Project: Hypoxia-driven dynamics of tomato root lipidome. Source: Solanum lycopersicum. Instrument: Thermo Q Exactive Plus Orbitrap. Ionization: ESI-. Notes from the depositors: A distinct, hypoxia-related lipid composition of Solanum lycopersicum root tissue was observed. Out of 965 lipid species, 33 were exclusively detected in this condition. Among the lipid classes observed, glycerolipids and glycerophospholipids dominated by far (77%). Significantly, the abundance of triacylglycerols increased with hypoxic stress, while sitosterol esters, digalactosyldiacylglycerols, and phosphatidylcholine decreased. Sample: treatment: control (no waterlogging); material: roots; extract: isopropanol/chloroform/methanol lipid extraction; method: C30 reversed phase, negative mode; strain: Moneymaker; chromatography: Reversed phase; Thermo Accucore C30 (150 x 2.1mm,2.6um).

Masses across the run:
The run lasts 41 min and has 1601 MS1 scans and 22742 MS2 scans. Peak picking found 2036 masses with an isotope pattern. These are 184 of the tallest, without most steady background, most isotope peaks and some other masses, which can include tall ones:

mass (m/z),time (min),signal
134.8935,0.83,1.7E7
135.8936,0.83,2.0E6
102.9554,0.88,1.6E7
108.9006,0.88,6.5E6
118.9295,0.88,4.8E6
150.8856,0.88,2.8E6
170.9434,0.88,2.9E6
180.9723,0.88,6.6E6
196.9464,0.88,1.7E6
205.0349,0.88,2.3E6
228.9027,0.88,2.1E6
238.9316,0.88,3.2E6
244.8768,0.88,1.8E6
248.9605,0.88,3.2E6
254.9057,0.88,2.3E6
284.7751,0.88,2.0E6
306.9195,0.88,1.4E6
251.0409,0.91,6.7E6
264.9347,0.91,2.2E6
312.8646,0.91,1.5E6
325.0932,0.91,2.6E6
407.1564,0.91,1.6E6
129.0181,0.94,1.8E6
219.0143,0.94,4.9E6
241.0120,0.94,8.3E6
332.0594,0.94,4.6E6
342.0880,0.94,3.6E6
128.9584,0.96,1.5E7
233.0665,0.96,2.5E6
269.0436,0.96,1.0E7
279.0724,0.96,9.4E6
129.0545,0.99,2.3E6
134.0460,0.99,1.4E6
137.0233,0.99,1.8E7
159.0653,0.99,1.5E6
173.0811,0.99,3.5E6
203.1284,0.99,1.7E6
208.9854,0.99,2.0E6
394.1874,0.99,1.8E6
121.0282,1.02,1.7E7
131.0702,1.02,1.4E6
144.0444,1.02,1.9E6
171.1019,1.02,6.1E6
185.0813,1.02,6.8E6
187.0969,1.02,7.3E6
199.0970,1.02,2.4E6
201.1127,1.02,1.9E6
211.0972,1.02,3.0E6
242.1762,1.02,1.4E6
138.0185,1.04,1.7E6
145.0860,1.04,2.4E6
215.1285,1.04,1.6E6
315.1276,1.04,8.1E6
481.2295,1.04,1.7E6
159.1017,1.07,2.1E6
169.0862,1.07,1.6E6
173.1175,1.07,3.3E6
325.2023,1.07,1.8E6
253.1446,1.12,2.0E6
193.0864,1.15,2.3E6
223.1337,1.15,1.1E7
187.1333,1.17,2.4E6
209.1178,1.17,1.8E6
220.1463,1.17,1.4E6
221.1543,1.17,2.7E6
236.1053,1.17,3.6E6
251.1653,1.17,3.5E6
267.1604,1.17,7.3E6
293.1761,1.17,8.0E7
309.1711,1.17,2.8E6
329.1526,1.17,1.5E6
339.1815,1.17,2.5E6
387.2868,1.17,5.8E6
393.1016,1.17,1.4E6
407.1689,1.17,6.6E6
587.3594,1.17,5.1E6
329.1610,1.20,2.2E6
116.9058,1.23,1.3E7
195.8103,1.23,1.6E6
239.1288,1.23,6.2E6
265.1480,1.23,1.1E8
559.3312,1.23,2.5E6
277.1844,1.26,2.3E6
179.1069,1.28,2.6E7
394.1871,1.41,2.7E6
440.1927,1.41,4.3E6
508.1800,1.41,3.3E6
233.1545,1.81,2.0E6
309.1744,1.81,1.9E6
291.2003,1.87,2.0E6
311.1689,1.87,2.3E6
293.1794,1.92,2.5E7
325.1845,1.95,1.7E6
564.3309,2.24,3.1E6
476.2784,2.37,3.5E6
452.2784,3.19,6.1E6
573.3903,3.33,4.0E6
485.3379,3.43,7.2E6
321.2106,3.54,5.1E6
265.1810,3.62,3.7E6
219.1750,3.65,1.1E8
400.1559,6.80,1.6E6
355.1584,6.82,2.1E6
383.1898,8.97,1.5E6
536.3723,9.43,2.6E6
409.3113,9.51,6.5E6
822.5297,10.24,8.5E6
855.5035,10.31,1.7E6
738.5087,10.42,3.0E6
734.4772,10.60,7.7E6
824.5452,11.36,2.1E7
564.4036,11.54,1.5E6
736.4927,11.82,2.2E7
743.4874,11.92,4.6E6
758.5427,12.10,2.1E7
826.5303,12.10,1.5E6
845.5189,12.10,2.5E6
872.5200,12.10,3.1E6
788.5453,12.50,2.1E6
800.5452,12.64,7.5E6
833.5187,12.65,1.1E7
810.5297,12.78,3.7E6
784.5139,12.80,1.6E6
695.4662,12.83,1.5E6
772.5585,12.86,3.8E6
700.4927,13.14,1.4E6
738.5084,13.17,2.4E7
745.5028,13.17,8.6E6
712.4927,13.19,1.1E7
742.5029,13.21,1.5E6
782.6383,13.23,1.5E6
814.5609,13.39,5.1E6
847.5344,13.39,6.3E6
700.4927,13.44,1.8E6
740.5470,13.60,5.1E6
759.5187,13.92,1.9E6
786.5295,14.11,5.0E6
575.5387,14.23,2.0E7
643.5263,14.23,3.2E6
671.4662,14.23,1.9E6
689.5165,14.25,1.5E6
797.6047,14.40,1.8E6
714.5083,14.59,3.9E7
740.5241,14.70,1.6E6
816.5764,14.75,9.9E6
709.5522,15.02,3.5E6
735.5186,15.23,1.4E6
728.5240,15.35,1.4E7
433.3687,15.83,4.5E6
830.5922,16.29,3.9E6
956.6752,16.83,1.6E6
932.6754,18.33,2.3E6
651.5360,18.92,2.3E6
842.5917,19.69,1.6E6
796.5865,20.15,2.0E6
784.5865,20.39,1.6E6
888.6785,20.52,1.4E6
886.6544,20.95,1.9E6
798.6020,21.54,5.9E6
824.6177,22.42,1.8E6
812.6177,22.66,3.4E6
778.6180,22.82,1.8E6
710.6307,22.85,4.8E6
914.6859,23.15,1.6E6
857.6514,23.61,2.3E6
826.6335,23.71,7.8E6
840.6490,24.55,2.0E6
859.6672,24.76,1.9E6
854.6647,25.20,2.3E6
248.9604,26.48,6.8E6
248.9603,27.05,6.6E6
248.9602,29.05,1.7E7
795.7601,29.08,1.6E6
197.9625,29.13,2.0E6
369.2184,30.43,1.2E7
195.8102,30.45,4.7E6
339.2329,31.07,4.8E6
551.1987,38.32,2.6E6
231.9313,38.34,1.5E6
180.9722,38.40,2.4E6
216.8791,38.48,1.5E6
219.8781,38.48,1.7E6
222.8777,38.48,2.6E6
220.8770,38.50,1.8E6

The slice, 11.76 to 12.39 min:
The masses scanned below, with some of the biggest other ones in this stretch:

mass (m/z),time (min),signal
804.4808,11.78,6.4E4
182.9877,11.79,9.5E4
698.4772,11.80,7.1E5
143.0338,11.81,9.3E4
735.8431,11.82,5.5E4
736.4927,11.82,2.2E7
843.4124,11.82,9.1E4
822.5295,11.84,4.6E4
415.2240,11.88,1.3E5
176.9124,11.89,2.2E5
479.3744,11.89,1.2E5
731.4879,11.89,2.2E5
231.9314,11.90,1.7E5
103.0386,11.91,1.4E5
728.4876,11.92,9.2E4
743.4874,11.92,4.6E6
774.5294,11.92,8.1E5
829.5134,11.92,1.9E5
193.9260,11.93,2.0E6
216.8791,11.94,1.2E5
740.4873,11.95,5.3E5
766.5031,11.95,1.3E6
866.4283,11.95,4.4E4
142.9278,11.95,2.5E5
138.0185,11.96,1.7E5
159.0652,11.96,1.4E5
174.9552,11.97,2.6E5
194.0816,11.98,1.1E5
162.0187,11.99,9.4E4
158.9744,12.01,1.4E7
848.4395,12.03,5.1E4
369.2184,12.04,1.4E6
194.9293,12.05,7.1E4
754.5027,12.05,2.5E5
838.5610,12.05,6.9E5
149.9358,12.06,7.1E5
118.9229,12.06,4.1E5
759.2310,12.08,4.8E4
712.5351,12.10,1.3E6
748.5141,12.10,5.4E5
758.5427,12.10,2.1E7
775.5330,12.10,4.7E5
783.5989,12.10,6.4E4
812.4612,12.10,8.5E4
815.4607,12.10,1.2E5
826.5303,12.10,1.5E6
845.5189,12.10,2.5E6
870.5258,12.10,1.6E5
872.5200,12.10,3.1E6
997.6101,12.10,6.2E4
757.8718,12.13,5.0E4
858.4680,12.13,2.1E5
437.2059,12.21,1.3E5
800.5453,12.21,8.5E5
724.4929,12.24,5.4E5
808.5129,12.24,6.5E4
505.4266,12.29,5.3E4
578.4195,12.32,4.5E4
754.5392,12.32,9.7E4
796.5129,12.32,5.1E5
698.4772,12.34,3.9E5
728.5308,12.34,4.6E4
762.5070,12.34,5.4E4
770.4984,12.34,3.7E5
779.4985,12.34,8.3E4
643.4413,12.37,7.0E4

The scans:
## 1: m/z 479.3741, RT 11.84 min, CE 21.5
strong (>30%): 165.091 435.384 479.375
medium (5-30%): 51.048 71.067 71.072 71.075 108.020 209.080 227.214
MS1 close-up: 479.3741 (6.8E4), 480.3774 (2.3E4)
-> Neutral losses: CO2 to 435.384.

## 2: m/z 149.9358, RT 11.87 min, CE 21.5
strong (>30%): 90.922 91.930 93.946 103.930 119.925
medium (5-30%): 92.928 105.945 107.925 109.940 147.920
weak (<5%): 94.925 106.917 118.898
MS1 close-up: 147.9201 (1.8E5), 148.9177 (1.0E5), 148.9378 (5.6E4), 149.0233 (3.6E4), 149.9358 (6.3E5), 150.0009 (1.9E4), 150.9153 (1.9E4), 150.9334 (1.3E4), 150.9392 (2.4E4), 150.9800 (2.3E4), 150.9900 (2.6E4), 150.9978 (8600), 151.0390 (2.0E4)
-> Likely inorganic or metal-containing ion.

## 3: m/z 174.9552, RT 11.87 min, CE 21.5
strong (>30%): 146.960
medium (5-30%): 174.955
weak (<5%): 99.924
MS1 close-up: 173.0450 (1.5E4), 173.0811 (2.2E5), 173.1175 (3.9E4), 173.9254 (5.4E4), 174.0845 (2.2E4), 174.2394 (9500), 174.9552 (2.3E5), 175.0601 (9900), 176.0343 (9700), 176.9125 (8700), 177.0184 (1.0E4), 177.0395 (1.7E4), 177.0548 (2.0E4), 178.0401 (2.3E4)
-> Likely inorganic or metal-containing ion.

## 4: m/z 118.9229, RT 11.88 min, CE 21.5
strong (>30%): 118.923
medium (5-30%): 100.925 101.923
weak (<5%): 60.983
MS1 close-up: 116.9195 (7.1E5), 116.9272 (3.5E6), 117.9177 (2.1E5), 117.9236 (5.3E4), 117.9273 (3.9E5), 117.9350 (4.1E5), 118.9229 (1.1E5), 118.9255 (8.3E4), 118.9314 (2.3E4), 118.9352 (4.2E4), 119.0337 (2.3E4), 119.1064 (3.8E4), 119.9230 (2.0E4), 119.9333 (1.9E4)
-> Likely inorganic or metal-containing ion. This scan alone may not settle the call. The spectrum may be mixed.

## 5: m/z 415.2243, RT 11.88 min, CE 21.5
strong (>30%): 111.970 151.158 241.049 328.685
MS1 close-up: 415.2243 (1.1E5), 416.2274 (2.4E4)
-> Ion formula C21H36O6P-; adduct and structure open. May be an in-source fragment. Much of the strong signal is not assigned to this ion.

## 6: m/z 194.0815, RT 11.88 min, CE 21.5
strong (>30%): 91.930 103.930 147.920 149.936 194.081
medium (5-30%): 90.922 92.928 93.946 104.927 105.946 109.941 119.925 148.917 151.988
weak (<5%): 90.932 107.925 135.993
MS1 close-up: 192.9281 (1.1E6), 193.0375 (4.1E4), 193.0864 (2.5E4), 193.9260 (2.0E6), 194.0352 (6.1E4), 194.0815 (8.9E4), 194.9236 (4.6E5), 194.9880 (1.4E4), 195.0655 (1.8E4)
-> Likely inorganic or metal-containing ion. The spectrum may be mixed.

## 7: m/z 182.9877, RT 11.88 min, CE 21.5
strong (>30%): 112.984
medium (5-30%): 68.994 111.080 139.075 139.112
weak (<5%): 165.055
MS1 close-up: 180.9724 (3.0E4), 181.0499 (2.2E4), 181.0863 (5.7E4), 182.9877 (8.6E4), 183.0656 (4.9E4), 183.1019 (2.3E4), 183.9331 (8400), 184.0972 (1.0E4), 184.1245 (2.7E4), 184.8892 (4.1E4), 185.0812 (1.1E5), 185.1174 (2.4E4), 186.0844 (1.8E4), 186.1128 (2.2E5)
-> Likely inorganic or metal-containing ion. This scan alone may not settle the call.

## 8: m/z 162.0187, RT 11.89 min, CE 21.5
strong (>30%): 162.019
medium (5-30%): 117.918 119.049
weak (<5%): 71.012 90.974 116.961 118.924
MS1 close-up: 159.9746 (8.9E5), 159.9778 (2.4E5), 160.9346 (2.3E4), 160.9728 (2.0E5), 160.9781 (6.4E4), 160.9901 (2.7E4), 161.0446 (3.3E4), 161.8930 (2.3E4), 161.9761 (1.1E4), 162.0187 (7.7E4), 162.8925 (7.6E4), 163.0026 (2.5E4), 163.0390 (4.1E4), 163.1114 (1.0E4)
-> Likely inorganic or metal-containing ion.

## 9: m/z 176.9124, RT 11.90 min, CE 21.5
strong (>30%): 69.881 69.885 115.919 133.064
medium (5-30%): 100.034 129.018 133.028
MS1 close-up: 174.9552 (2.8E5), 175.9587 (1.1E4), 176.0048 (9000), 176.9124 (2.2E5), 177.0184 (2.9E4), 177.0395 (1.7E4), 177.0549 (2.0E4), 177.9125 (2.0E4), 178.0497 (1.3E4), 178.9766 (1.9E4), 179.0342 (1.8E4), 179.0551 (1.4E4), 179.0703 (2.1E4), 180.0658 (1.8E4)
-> Likely inorganic or metal-containing ion. This scan alone may not settle the call.

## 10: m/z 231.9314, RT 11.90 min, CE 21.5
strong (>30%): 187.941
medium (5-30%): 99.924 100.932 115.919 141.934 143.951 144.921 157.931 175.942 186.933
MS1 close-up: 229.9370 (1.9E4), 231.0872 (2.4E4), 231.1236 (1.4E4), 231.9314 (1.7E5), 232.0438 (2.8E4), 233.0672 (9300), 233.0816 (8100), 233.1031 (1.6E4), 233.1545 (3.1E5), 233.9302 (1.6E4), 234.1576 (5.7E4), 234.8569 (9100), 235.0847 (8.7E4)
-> Likely inorganic or metal-containing ion.

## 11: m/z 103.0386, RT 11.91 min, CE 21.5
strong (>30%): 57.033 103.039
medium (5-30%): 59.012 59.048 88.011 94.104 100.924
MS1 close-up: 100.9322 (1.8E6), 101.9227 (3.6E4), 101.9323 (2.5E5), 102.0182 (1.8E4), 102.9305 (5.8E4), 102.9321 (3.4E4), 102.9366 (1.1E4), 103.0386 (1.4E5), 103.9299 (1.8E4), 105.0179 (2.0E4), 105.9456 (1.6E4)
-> Neutral losses: CO2 to 59.048, CH2O2 to 57.033.

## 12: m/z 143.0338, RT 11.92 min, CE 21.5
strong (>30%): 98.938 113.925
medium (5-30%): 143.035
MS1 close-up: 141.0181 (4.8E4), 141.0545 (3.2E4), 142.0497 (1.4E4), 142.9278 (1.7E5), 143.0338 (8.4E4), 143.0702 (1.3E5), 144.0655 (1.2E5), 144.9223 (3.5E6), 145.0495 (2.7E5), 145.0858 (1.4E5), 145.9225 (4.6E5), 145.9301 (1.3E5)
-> Likely inorganic or metal-containing ion. The spectrum may be mixed.

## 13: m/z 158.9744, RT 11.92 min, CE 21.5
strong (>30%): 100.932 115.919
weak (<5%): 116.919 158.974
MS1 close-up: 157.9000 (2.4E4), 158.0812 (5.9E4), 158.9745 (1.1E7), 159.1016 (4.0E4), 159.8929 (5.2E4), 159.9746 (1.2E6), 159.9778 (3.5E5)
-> Likely inorganic or metal-containing ion.

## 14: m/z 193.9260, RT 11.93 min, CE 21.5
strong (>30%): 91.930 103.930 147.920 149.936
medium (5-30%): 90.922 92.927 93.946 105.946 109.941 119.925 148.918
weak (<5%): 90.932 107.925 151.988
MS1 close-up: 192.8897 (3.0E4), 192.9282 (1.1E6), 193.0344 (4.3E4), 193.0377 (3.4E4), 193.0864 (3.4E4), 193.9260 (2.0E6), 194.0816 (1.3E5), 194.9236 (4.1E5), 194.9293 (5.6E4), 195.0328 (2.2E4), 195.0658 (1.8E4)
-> Likely inorganic or metal-containing ion.

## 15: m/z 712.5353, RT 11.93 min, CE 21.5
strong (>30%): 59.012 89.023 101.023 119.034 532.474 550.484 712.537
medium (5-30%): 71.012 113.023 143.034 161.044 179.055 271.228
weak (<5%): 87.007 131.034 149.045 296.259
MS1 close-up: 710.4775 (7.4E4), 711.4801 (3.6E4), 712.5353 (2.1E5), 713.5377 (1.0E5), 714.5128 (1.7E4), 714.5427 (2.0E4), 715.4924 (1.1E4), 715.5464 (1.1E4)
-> Ion formula C40H74NO9-; adduct and structure open.

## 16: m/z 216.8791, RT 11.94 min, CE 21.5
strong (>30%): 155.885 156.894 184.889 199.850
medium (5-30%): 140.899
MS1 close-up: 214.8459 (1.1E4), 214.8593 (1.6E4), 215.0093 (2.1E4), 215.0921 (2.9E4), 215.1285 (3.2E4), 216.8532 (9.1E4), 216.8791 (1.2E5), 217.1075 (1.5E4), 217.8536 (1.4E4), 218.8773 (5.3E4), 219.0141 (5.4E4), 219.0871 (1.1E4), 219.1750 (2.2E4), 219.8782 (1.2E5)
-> Likely inorganic or metal-containing ion.

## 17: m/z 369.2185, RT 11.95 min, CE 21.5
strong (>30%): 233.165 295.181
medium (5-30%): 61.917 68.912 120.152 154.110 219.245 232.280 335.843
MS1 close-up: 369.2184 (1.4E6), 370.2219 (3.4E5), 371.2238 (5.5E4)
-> Ion formula probably C22H29N2O3-.
Annotated peaks: 233.165 C14H21N2O- | 295.181 C19H23N2O- (C3H6O2 lost)

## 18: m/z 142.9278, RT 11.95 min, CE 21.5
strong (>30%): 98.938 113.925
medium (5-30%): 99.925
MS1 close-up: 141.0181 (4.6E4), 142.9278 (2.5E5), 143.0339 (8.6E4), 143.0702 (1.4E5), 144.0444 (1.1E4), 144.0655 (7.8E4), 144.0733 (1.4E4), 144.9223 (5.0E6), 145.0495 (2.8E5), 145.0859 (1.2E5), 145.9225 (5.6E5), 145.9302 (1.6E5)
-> Likely inorganic or metal-containing ion.

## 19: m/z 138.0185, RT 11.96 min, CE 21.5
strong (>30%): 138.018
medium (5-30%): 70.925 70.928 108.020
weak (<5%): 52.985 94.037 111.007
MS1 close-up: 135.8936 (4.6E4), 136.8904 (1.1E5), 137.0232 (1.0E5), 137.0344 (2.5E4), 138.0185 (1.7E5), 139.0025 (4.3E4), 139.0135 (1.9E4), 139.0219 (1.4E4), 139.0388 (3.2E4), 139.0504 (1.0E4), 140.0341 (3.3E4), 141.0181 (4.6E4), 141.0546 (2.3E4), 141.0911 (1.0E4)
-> Likely inorganic or metal-containing ion. This scan alone may not settle the call.

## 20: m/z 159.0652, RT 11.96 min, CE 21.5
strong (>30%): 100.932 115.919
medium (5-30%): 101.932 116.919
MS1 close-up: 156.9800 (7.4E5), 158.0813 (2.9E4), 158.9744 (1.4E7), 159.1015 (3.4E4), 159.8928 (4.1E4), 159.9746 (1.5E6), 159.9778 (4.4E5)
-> Likely inorganic or metal-containing ion. The spectrum may be mixed.

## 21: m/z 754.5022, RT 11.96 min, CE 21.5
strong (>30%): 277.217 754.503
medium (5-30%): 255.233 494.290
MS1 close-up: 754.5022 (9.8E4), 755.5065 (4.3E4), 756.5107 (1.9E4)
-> Ion C41H73NO9P-, likely [M-H]- of C41H74NO9P; structure open. Class: Glycerophospholipids.
Annotated peaks: 255.233 C16H31O2- | 277.217 C18H29O2- | 494.290 C23H45NO8P- | 754.503 precursor
Ranked candidates for C41H74NO9P [M-H]-: CCC=CCC=CCC=CCCCCCCCC(=O)OC(COC(=O)CCCCCCCCCCCCCCC)COP(=O)(O)OCCNC(C)=O (in silico) 8% | CCC=CCC=CCC=CCCCCCCCC(=O)OCC(COP(=O)(O)OCCNC(=O)CCCCC)OC(=O)CCCCCCCCCCC 5% | not listed 87%

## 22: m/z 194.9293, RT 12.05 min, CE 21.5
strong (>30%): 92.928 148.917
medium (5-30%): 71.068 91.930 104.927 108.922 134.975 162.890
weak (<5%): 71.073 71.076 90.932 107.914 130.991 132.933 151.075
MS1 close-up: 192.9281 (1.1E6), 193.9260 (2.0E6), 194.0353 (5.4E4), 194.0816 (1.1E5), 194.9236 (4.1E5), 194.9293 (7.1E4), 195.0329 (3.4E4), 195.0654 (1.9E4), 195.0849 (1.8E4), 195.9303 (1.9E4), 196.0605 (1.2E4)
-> Likely inorganic or metal-containing ion. The spectrum may be mixed.

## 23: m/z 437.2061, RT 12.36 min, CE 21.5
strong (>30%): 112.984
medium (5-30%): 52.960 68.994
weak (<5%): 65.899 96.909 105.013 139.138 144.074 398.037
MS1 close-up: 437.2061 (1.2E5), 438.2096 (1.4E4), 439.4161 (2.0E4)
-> Ion formula probably C23H30N2NaO5-. This ion alone may not settle the call.

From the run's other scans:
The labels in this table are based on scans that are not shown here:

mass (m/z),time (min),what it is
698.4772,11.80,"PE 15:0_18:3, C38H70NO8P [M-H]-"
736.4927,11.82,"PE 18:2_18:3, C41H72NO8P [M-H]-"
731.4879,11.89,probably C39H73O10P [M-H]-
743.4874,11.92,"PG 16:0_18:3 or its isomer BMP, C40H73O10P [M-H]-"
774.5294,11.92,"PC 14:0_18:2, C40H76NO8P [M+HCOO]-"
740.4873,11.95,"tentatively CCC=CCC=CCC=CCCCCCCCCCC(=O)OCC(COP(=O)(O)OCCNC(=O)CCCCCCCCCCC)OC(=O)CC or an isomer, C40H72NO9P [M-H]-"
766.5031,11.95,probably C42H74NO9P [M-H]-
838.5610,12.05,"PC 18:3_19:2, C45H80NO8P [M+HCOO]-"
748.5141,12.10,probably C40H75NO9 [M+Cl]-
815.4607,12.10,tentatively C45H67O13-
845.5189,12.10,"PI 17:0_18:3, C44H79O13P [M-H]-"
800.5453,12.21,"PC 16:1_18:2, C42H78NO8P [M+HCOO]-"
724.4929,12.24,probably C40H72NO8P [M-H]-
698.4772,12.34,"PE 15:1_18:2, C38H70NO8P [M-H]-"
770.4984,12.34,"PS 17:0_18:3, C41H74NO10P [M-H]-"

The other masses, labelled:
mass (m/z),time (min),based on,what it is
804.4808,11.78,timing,probably [M-H+HCOONa]- of the molecule that gives 736.4927 (PE 18:2_18:3)
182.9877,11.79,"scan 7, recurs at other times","probably an inorganic or metal-containing ion (perhaps background, or a peak's tail)"
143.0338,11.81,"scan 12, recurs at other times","probably an inorganic or metal-containing ion (perhaps background, or a peak's tail)"
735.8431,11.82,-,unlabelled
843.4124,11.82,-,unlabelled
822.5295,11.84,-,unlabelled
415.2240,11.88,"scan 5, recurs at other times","probably C21H36O6P- (the spectrum may be mixed) (perhaps background, or a peak's tail)"
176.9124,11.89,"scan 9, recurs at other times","probably an inorganic or metal-containing ion (perhaps background, or a peak's tail)"
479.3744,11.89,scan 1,unlabelled
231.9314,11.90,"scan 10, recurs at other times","probably an inorganic or metal-containing ion (perhaps background, or a peak's tail)"
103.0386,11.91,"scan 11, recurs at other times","unlabelled (perhaps background, or a peak's tail)"
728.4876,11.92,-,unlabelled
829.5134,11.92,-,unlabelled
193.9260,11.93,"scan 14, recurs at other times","probably an inorganic or metal-containing ion (perhaps background, or a peak's tail)"
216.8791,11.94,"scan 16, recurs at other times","probably an inorganic or metal-containing ion (perhaps background, or a peak's tail)"
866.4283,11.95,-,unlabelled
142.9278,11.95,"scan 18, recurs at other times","probably an inorganic or metal-containing ion (perhaps background, or a peak's tail)"
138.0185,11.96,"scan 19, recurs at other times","probably an inorganic or metal-containing ion (perhaps background, or a peak's tail)"
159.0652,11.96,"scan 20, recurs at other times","probably an inorganic or metal-containing ion (perhaps background, or a peak's tail)"
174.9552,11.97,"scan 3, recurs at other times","probably an inorganic or metal-containing ion (perhaps background, or a peak's tail)"
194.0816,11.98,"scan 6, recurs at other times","probably an inorganic or metal-containing ion (perhaps background, or a peak's tail)"
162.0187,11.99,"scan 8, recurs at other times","probably an inorganic or metal-containing ion (perhaps background, or a peak's tail)"
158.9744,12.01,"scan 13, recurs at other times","probably an inorganic or metal-containing ion (perhaps background, or a peak's tail)"
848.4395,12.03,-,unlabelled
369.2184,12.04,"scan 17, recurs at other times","tentatively C22H29N2O3- (perhaps background, or a peak's tail)"
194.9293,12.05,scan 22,probably an inorganic or metal-containing ion
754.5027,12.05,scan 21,probably C41H74NO9P [M-H]-
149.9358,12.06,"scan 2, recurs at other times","probably an inorganic or metal-containing ion (perhaps background, or a peak's tail)"
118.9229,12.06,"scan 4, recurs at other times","probably an inorganic or metal-containing ion (perhaps background, or a peak's tail)"
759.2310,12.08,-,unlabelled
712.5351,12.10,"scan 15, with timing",probably [M-H]- of the molecule that gives 748.5141 (C40H75NO9)
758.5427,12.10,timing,probably [M+HCOO]- of the molecule that gives 748.5141 (C40H75NO9)
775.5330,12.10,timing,probably [M+NO3]- of the molecule that gives 748.5141 (C40H75NO9)
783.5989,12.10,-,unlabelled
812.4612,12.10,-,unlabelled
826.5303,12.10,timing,probably [M+CF3COO]- of the molecule that gives 748.5141 (C40H75NO9)
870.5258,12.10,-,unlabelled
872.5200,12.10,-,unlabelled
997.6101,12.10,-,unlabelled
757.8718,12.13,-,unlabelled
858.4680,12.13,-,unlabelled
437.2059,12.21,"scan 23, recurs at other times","tentatively C23H30N2NaO5- (perhaps background, or a peak's tail)"
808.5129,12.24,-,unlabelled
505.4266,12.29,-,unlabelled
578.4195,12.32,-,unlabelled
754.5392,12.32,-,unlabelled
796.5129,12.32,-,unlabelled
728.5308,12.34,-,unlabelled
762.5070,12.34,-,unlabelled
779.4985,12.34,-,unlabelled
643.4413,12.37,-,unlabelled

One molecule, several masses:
- At 11.82 min, 2 masses probably come from one molecule, PE 18:2_18:3 (C41H72NO8P): 736.4927 [M-H]- and 804.4808 [M-H+HCOONa]-.
- At 12.10 min, 5 masses probably come from one molecule, C40H75NO9: 748.5141 [M+Cl]-, 712.5351 [M-H]-, 758.5427 [M+HCOO]-, 775.5330 [M+NO3]- and 826.5303 [M+CF3COO]-.